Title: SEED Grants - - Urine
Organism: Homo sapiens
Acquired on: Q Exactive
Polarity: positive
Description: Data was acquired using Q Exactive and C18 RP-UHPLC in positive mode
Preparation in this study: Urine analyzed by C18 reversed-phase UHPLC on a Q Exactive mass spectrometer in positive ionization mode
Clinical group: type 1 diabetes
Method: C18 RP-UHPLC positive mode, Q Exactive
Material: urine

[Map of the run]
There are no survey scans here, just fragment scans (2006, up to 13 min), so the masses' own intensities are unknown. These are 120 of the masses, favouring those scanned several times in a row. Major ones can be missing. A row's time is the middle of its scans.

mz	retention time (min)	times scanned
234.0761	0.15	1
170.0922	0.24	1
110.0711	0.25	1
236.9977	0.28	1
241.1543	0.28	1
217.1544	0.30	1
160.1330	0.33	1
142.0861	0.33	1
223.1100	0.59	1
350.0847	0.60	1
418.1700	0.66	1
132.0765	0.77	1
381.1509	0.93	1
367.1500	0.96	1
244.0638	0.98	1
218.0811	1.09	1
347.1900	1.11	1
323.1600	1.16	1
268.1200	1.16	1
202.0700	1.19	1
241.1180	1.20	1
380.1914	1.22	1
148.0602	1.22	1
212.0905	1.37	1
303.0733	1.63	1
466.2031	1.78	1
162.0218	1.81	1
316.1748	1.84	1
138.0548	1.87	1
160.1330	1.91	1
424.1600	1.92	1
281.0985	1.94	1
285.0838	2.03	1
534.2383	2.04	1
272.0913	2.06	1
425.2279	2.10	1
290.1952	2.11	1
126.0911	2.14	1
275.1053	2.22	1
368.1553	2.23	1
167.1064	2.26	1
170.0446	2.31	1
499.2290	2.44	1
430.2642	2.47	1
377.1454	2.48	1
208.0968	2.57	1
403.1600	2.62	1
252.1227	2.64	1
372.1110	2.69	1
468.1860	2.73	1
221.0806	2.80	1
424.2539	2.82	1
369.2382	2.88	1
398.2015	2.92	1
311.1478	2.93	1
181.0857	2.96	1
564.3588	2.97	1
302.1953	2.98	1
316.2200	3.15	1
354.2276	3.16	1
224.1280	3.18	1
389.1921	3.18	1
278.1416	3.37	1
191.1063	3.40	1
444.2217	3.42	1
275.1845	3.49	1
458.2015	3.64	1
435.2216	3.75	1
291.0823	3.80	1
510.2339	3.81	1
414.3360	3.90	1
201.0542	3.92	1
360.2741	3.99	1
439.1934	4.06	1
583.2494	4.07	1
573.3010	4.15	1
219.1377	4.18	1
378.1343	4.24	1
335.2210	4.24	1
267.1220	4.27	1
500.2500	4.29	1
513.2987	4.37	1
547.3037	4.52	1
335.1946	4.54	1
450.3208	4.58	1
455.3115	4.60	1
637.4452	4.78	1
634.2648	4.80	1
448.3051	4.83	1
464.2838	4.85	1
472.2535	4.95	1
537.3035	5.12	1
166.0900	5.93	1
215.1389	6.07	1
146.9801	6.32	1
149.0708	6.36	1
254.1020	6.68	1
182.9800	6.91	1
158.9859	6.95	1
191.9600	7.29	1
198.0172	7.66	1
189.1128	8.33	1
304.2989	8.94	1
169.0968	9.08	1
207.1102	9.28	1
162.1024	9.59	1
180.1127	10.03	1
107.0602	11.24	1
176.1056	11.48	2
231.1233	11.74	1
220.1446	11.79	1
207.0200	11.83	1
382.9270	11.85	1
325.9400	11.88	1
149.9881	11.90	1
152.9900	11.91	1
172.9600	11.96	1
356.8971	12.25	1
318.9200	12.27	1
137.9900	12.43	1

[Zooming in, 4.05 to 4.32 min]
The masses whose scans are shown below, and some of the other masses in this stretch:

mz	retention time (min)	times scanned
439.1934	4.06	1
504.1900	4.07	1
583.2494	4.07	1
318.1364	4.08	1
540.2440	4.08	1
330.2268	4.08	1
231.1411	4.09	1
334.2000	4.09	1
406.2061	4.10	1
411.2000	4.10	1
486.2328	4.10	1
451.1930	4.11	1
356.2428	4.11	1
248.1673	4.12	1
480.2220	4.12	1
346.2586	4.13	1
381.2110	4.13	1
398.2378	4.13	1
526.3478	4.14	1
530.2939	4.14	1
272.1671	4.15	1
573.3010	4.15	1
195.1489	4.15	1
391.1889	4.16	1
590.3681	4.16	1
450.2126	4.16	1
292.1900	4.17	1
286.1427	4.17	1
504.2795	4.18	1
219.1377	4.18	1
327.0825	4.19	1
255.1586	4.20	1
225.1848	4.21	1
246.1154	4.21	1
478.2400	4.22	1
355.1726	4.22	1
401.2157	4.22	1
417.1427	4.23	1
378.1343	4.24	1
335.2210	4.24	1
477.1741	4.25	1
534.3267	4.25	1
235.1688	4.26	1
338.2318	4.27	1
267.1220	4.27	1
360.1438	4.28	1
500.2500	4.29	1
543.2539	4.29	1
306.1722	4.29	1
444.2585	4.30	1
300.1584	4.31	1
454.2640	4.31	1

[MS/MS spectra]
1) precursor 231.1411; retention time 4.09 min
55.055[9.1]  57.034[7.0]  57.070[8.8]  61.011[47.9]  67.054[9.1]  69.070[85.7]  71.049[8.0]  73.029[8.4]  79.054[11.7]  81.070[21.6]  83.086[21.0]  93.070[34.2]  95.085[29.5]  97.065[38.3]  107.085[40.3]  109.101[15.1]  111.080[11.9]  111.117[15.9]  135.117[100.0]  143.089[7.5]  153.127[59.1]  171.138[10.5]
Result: The ion is C12H23O2S+. (p = 0.99).
Peaks: 55.055 = C4H7+ | 57.034 = C3H5O+ | 57.070 = C4H9+ | 61.011 = C2H5S+ | 67.054 = C5H7+ | 69.070 = C5H9+ | 71.049 = C4H7O+ | 73.029 = C3H5O2+ | 79.054 = C6H7+ | 81.070 = C6H9+ | 83.086 = C6H11+ | 93.070 = C7H9+ | 95.085 = C7H11+ | 97.065 = C6H9O+ | 107.085 = C8H11+ | 109.101 = C8H13+ | 111.080 = C7H11O+ | 111.117 = C8H15+ | 135.117 = C10H15+ | 143.089 = C8H15S+ (loss of C4H8O2) | 153.127 = C10H17O+ (loss of C2H6OS) | 171.138 = C10H19O2+ (loss of C2H4S)

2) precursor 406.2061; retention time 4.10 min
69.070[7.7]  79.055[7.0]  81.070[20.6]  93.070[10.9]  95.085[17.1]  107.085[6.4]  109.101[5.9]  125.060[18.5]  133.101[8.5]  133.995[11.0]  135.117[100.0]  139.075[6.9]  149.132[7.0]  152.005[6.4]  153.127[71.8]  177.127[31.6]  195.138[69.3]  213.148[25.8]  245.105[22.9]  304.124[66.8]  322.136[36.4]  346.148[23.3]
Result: Ion C18H32NO9+, likely [M+NH4]+ of C18H28O9; structure open. (p = 0.93).
Peaks: 69.070 = C5H9+ | 79.055 = C6H7+ | 81.070 = C6H9+ | 93.070 = C7H9+ | 95.085 = C7H11+ | 107.085 = C8H11+ | 109.101 = C8H13+ | 125.060 = C7H9O2+ | 133.101 = C10H13+ | 135.117 = C10H15+ | 139.075 = C8H11O2+ | 149.132 = C11H17+ | 153.127 = C10H17O+ | 177.127 = C12H17O+ | 195.138 = C12H19O2+ | 213.148 = C12H21O3+

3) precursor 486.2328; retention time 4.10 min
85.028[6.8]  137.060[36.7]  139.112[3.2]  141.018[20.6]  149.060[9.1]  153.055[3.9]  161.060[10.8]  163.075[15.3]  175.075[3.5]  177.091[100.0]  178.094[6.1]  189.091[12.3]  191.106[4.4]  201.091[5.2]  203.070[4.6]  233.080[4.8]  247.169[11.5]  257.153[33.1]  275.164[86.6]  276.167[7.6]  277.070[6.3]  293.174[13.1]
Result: Ion C23H36NO10+, likely [M+NH4]+ of C23H32O10; structure open. (p = 0.98).
Peaks: 85.028 = C4H5O2+ | 137.060 = C8H9O2+ | 141.018 = C6H5O4+ | 149.060 = C9H9O2+ | 161.060 = C10H9O2+ | 163.075 = C10H11O2+ | 177.091 = C11H13O2+ | 189.091 = C12H13O2+ | 191.106 = C12H15O2+ | 201.091 = C13H13O2+ | 203.070 = C12H11O3+ | 233.080 = C13H13O4+ | 247.169 = C16H23O2+ | 257.153 = C17H21O2+ | 275.164 = C17H23O3+ | 293.174 = C17H25O4+

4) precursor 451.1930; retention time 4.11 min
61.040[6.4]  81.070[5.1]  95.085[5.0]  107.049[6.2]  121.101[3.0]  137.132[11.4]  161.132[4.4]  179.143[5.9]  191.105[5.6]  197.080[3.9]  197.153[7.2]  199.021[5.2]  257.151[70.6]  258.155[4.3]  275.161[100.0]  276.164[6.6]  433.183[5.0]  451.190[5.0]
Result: Ion C21H32NaO9+, likely [M+Na]+ of C21H32O9; structure open. (p = 0.97).
Peaks: 81.070 = C6H9+ | 95.085 = C7H11+ | 107.049 = C7H7O+ | 137.132 = C10H17+ | 161.132 = C12H17+ | 179.143 = C12H19O+ | 197.153 = C12H21O2+ | 199.021 = C6H8NaO6+ | 257.151 = C15H22NaO2+ | 275.161 = C15H24NaO3+ | 433.183 = C21H30NaO8+ (loss of H2O) | 451.190 = precursor

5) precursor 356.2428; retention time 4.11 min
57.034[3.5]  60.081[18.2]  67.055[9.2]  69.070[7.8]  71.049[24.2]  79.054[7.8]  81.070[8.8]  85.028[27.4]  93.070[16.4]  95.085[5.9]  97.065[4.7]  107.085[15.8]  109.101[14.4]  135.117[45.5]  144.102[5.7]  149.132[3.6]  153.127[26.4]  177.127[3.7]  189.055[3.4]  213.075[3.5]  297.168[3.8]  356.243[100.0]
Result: Lipid: CAR 12:2;O (C19H33NO5, [M+H]+).
Peaks: 57.034 = C3H5O+ | 60.081 = C3H10N+ | 67.055 = C5H7+ | 69.070 = C5H9+ | 71.049 = C4H7O+ | 79.054 = C6H7+ | 81.070 = C6H9+ | 85.028 = C4H5O2+ | 93.070 = C7H9+ | 95.085 = C7H11+ | 97.065 = C6H9O+ | 107.085 = C8H11+ | 109.101 = C8H13+ | 135.117 = C10H15+ | 144.102 = C7H14NO2+ | 149.132 = C11H17+ | 153.127 = C10H17O+ | 177.127 = C12H17O+ | 189.055 = C11H9O3+ | 213.075 = C10H13O5+ | 297.168 = C16H25O5+ (loss of C3H9N) | 356.243 = precursor

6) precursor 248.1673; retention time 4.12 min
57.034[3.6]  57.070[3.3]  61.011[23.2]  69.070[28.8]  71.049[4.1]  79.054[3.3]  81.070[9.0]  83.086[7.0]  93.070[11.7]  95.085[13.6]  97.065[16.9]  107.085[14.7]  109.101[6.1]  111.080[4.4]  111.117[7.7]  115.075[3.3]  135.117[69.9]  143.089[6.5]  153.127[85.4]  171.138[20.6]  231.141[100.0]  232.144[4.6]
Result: The ion is C12H26NO2S+. (p = 0.98).
Peaks: 61.011 = C2H5S+ | 69.070 = C5H9+ | 71.049 = C4H7O+ | 81.070 = C6H9+ | 83.086 = C6H11+ | 93.070 = C7H9+ | 95.085 = C7H11+ | 97.065 = C6H9O+ | 107.085 = C8H11+ | 109.101 = C8H13+ | 111.080 = C7H11O+ | 111.117 = C8H15+ | 135.117 = C10H15+ | 143.089 = C8H15S+ | 153.127 = C10H17O+ | 171.138 = C10H19O2+ (loss of C2H7NS) | 231.141 = C12H23O2S+ (loss of NH3)

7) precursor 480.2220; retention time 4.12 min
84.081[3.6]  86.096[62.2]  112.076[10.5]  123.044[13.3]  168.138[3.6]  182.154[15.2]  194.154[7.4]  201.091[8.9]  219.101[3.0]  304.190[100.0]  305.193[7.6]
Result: Ion C24H34NO9+, likely [M+H]+ of C24H33NO9; structure open. (p = 0.95).
Peaks: 86.096 = C5H12N+ | 112.076 = C6H10NO+ | 123.044 = C7H7O2+ | 182.154 = C11H20NO+ | 194.154 = C12H20NO+ | 201.091 = C13H13O2+ | 304.190 = C18H26NO3+

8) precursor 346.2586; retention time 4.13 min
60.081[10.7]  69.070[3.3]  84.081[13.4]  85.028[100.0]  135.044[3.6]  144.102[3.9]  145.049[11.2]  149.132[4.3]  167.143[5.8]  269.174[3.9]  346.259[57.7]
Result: [M+H]+ of CAR 11:0;O, C18H35NO5 (rule-based lipid annotation).
Peaks: 60.081 = C3H10N+ | 84.081 = C5H10N+ | 85.028 = C4H5O2+ | 145.049 = C6H9O4+ | 149.132 = C11H17+ | 167.143 = C11H19O+ | 346.259 = precursor

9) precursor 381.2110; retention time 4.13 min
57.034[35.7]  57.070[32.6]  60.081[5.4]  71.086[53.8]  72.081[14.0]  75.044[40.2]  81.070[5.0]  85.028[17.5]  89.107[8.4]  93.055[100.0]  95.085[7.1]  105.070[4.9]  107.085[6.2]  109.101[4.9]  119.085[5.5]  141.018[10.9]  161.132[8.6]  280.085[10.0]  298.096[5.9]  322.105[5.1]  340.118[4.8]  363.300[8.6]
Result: Ion C17H33O9+, likely [M+H]+ of C17H32O9; structure open. (p = 0.98).
Peaks: 57.034 = C3H5O+ | 57.070 = C4H9+ | 71.086 = C5H11+ | 75.044 = C3H7O2+ | 81.070 = C6H9+ | 85.028 = C4H5O2+ | 93.055 = C3H9O3+ | 95.085 = C7H11+ | 105.070 = C8H9+ | 107.085 = C8H11+ | 109.101 = C8H13+ | 119.085 = C9H11+ | 141.018 = C6H5O4+ | 161.132 = C12H17+

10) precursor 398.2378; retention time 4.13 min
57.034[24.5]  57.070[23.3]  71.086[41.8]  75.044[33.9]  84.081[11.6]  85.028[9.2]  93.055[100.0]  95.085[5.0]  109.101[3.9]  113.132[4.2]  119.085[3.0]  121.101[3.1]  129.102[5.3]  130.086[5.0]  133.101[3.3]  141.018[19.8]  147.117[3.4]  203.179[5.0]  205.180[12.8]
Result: Comes out with scan 9, and together they fit one molecule, C17H32O9, as [M+H]+ there and [M+NH4]+ here. So this ion is probably C17H36NO9+.
Candidates for C17H32O9 [M+NH4]+, with the chance of each: 0.33 C=CCOCCOCCOCCOCCOCCOCCOCC(=O)O | 0.67 other
Peaks: 57.034 = C3H5O+ | 57.070 = C4H9+ | 71.086 = C5H11+ | 75.044 = C3H7O2+ | 85.028 = C4H5O2+ | 93.055 = C3H9O3+ | 95.085 = C7H11+ | 113.132 = C8H17+ | 141.018 = C6H5O4+ | 203.179 = C15H23+ | 205.180 = C11H25O3+

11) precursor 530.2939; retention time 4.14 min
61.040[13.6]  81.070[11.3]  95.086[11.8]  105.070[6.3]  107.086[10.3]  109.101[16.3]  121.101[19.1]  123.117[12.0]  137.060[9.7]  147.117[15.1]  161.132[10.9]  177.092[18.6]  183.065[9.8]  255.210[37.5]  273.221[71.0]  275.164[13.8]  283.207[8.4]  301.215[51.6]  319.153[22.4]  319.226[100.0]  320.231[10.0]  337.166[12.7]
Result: Ion C26H44NO10+, likely [M+NH4]+ of C26H40O10; structure open. (p = 0.98).
Peaks: 81.070 = C6H9+ | 95.086 = C7H11+ | 105.070 = C8H9+ | 107.086 = C8H11+ | 109.101 = C8H13+ | 121.101 = C9H13+ | 123.117 = C9H15+ | 137.060 = C8H9O2+ | 147.117 = C11H15+ | 161.132 = C12H17+ | 177.092 = C11H13O2+ | 183.065 = C9H11O4+ | 255.210 = C19H27+ | 273.221 = C19H29O+ | 275.164 = C17H23O3+ | 301.215 = C20H29O2+ | 319.226 = C20H31O3+

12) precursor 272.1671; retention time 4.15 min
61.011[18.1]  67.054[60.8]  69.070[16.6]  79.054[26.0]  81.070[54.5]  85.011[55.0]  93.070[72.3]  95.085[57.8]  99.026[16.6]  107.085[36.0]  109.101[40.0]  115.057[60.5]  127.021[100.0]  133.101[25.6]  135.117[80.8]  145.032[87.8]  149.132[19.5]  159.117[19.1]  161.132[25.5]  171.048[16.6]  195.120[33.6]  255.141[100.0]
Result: The ion is C14H26NO2S+. (p = 0.93).
Peaks: 61.011 = C2H5S+ | 67.054 = C5H7+ | 69.070 = C5H9+ | 79.054 = C6H7+ | 81.070 = C6H9+ | 85.011 = C4H5S+ | 93.070 = C7H9+ | 95.085 = C7H11+ | 99.026 = C5H7S+ | 107.085 = C8H11+ | 109.101 = C8H13+ | 115.057 = C6H11S+ | 127.021 = C6H7OS+ | 133.101 = C10H13+ | 135.117 = C10H15+ | 145.032 = C6H9O2S+ | 149.132 = C11H17+ | 159.117 = C12H15+ | 161.132 = C12H17+ | 171.048 = C8H11O2S+ | 195.120 = C12H19S+ (loss of C2H7NO2) | 255.141 = C14H23O2S+ (loss of NH3)

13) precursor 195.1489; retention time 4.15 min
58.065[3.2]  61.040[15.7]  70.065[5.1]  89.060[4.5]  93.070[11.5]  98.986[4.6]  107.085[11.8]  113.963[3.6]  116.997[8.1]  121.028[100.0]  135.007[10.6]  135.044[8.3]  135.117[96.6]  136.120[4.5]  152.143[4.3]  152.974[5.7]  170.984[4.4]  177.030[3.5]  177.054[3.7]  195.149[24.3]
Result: The ion is C11H19N2O+. (p = 0.96).
Peaks: 70.065 = C4H8N+ | 93.070 = C7H9+ | 107.085 = C8H11+ (loss of C3H8N2O) | 135.117 = C10H15+ (loss of CH4N2O) | 152.143 = C10H18N+ (loss of HNCO) | 195.149 = precursor

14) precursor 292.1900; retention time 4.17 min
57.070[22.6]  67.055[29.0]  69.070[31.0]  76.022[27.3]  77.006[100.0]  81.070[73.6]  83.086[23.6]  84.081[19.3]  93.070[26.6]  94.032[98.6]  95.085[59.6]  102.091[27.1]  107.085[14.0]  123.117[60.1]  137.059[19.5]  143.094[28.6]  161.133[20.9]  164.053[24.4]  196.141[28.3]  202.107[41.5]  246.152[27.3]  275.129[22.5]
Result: Tentative composition C17H26NO3+. (p = 0.83).
Peaks: 57.070 = C4H9+ | 67.055 = C5H7+ | 69.070 = C5H9+ | 81.070 = C6H9+ | 83.086 = C6H11+ | 84.081 = C5H10N+ | 93.070 = C7H9+ | 95.085 = C7H11+ | 102.091 = C5H12NO+ | 107.085 = C8H11+ | 123.117 = C9H15+ | 137.059 = C8H9O2+ | 161.133 = C12H17+

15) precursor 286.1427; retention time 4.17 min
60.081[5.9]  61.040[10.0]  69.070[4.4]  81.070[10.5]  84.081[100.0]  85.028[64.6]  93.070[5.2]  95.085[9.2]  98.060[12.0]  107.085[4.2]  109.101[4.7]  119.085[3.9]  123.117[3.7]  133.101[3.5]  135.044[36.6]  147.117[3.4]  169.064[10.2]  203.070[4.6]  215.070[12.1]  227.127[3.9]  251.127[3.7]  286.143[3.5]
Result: Tentative composition C17H20NO3+. (p = 0.68).
Peaks: 60.081 = C3H10N+ | 69.070 = C5H9+ | 81.070 = C6H9+ | 84.081 = C5H10N+ | 85.028 = C4H5O2+ | 93.070 = C7H9+ | 95.085 = C7H11+ | 98.060 = C5H8NO+ | 107.085 = C8H11+ | 109.101 = C8H13+ | 135.044 = C8H7O2+ | 169.064 = C12H9O+ | 203.070 = C12H11O3+ (loss of C5H9N) | 215.070 = C13H11O3+ (loss of C4H9N) | 286.143 = precursor

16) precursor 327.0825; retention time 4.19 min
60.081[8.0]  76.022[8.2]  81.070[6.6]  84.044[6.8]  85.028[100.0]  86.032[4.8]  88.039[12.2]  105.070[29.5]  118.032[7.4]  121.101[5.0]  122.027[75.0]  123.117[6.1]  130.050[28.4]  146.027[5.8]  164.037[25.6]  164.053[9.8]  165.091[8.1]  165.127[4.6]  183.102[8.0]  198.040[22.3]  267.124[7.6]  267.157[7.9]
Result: Tentatively CC(=O)NC(CSC(=S)NCCc1ccccc1)C(=O)O (C14H18N2O3S2, [M+H]+). (p = 0.66). Likely class: Carboxylic acids and derivatives.
Candidates for C14H18N2O3S2 [M+H]+, with the chance of each: 0.66 CC(=O)NC(CSC(=S)NCCc1ccccc1)C(=O)O | 0.34 other
Peaks: 60.081 = C3H10N+ | 76.022 = C2H6NS+ | 81.070 = C6H9+ | 84.044 = C4H6NO+ | 85.028 = C4H5O2+ | 88.039 = C3H6NO2+ | 105.070 = C8H9+ | 118.032 = C4H8NOS+ | 121.101 = C9H13+ | 122.027 = C3H8NO2S+ | 123.117 = C9H15+ | 130.050 = C5H8NO3+ | 146.027 = C5H8NO2S+ | 164.037 = C5H10NO3S+ | 164.053 = C9H10NS+ | 165.091 = C10H13O2+ | 165.127 = C11H17O+ | 183.102 = C10H15O3+ | 198.040 = C9H12NS2+

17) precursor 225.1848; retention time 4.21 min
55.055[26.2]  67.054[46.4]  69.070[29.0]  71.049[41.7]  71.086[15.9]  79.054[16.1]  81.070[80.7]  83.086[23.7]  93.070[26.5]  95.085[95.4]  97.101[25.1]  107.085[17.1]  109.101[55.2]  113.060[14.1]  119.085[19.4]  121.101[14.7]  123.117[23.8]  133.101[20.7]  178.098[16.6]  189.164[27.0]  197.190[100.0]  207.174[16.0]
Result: The ion is C14H25O2+. (p = 1.00). Likely class: Fatty Acyls.
Peaks: 55.055 = C4H7+ | 67.054 = C5H7+ | 69.070 = C5H9+ | 71.049 = C4H7O+ | 71.086 = C5H11+ | 79.054 = C6H7+ | 81.070 = C6H9+ | 83.086 = C6H11+ | 93.070 = C7H9+ | 95.085 = C7H11+ | 97.101 = C7H13+ | 107.085 = C8H11+ | 109.101 = C8H13+ | 113.060 = C6H9O2+ | 119.085 = C9H11+ | 121.101 = C9H13+ | 123.117 = C9H15+ | 189.164 = C14H21+ (loss of 2 H2O) | 197.190 = C13H25O+ (loss of CO) | 207.174 = C14H23O+ (loss of H2O)

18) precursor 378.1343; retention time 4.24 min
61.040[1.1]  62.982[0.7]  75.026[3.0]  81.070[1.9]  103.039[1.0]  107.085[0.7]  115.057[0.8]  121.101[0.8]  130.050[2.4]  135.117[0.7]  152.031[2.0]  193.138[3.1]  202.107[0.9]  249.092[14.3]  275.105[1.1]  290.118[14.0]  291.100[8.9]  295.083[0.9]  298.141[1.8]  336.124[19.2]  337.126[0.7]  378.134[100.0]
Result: Neutral losses: C2H2O to 336.124, C5H7NO3 to 249.092. Fragments with one fitting formula: 130.050 C5H8NO3+, 103.039 C4H7O3+, 81.070 C6H9+.

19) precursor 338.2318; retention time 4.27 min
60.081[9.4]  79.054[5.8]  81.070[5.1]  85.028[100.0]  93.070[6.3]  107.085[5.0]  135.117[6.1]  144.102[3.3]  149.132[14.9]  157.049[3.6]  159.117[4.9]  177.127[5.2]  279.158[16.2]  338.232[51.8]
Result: Fragments are those of a acylcarnitine. Mass fits CAR 12:3, C19H31NO4, as [M+H]+.
Peaks: 60.081 = C3H10N+ | 79.054 = C6H7+ | 81.070 = C6H9+ | 85.028 = C4H5O2+ | 93.070 = C7H9+ | 107.085 = C8H11+ | 135.117 = C10H15+ | 149.132 = C11H17+ | 159.117 = C12H15+ | 177.127 = C12H17O+ | 279.158 = C16H23O4+ (loss of C3H9N) | 338.232 = precursor

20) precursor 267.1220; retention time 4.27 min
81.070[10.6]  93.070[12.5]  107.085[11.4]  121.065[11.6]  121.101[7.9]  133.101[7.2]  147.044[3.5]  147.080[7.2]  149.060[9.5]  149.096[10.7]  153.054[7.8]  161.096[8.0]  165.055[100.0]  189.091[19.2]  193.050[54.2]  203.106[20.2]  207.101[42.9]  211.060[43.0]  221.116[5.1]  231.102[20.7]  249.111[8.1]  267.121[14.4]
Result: The ion is C14H19O5+. (p = 1.00).
Peaks: 81.070 = C6H9+ | 93.070 = C7H9+ | 107.085 = C8H11+ | 121.065 = C8H9O+ | 121.101 = C9H13+ | 133.101 = C10H13+ | 147.080 = C10H11O+ | 149.060 = C9H9O2+ | 149.096 = C10H13O+ | 153.054 = C8H9O3+ | 161.096 = C11H13O+ | 165.055 = C9H9O3+ | 189.091 = C12H13O2+ (loss of C2H6O3) | 193.050 = C10H9O4+ (loss of C4H10O) | 203.106 = C13H15O2+ (loss of CH2O2 + H2O) | 207.101 = C12H15O3+ (loss of C2H4O2) | 211.060 = C10H11O5+ (loss of C4H8) | 231.102 = C14H15O3+ (loss of 2 H2O) | 249.111 = C14H17O4+ (loss of H2O) | 267.121 = precursor

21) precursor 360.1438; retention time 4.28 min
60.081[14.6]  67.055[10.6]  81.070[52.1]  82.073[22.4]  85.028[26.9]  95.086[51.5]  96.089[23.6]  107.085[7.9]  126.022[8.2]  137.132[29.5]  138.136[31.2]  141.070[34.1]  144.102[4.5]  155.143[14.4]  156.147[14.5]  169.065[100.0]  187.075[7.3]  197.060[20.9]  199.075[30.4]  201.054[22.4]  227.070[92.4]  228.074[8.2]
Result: Tentative composition C19H22NO6+. (p = 0.60).
Candidates for C19H21NO6 [M+H]+, with the chance of each: 0.20 Cc1coc2cc3oc(=O)c(CC(=O)N(C)CC(O)CO)c(C)c3cc12 | 0.07 Cc1coc2cc3oc(=O)c(CCC(=O)NCC(O)CO)c(C)c3cc12 | 0.73 other
Peaks: 60.081 = C3H10N+ | 67.055 = C5H7+ | 81.070 = C6H9+ | 85.028 = C4H5O2+ | 95.086 = C7H11+ | 107.085 = C8H11+ | 137.132 = C10H17+ | 141.070 = C11H9+ | 144.102 = C7H14NO2+ | 169.065 = C12H9O+ | 187.075 = C12H11O2+ | 197.060 = C13H9O2+ | 199.075 = C13H11O2+ | 201.054 = C12H9O3+ | 227.070 = C14H11O3+

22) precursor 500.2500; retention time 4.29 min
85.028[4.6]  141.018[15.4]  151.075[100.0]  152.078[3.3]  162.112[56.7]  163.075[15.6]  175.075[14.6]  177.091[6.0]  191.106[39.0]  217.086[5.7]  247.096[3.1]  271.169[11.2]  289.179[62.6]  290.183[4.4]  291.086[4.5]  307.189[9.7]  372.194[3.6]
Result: The ion is C24H38NO10+. (p = 0.99).
Peaks: 85.028 = C4H5O2+ | 141.018 = C6H5O4+ | 151.075 = C9H11O2+ | 162.112 = C7H16NO3+ | 163.075 = C10H11O2+ | 175.075 = C11H11O2+ | 177.091 = C11H13O2+ | 191.106 = C12H15O2+ | 217.086 = C13H13O3+ | 271.169 = C18H23O2+ | 289.179 = C18H25O3+ | 307.189 = C18H27O4+

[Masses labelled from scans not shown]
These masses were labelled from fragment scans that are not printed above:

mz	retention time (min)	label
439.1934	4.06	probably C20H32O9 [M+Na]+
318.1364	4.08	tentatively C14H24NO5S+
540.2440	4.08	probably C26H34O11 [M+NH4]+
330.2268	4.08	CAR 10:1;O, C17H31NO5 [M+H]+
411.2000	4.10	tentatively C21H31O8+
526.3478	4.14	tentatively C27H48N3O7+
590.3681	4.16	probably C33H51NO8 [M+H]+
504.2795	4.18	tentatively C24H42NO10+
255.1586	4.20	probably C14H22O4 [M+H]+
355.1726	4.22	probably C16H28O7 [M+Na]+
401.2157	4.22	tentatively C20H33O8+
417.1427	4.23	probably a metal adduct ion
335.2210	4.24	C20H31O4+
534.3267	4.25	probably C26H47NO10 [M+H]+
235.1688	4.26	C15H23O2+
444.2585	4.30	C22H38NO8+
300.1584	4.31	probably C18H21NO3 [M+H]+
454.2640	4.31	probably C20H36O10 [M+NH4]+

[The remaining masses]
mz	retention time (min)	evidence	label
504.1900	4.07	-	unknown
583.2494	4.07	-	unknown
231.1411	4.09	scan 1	C12H23O2S+
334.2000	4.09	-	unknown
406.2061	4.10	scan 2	probably C18H28O9 [M+NH4]+
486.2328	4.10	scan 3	probably C23H32O10 [M+NH4]+
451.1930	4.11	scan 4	probably C21H32O9 [M+Na]+
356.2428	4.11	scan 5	CAR 12:2;O, C19H33NO5 [M+H]+
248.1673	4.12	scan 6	C12H26NO2S+
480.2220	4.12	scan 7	probably C24H33NO9 [M+H]+
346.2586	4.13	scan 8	CAR 11:0;O, C18H35NO5 [M+H]+
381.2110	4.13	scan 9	probably C17H32O9 [M+H]+
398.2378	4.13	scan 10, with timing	probably [M+NH4]+ of the molecule that gives 381.2110 (C17H32O9)
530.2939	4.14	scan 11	probably C26H40O10 [M+NH4]+
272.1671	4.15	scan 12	C14H26NO2S+
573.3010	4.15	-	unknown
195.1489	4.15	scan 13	C11H19N2O+
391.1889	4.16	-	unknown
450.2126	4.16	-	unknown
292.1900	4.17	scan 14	tentatively C17H26NO3+
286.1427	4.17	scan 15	tentatively C17H20NO3+
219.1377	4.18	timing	probably [M+H-2H2O]+ of the molecule that gives 255.1586 (C14H22O4)
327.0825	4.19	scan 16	tentatively CC(=O)NC(CSC(=S)NCCc1ccccc1)C(=O)O, C14H18N2O3S2 [M+H]+
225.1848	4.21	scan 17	C14H25O2+
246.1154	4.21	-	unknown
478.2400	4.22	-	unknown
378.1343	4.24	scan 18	unknown
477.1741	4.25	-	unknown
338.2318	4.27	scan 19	CAR 12:3, C19H31NO4 [M+H]+
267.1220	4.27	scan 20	C14H19O5+
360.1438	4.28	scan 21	tentatively C19H22NO6+
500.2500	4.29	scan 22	C24H38NO10+
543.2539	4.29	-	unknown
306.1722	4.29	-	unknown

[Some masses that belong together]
- At 4.13 min, 2 masses probably come from one molecule, C17H32O9: 381.2110 [M+H]+ and 398.2378 [M+NH4]+.
- At 4.20 min, 2 masses probably come from one molecule, C14H22O4: 255.1586 [M+H]+ and 219.1377 [M+H-2H2O]+.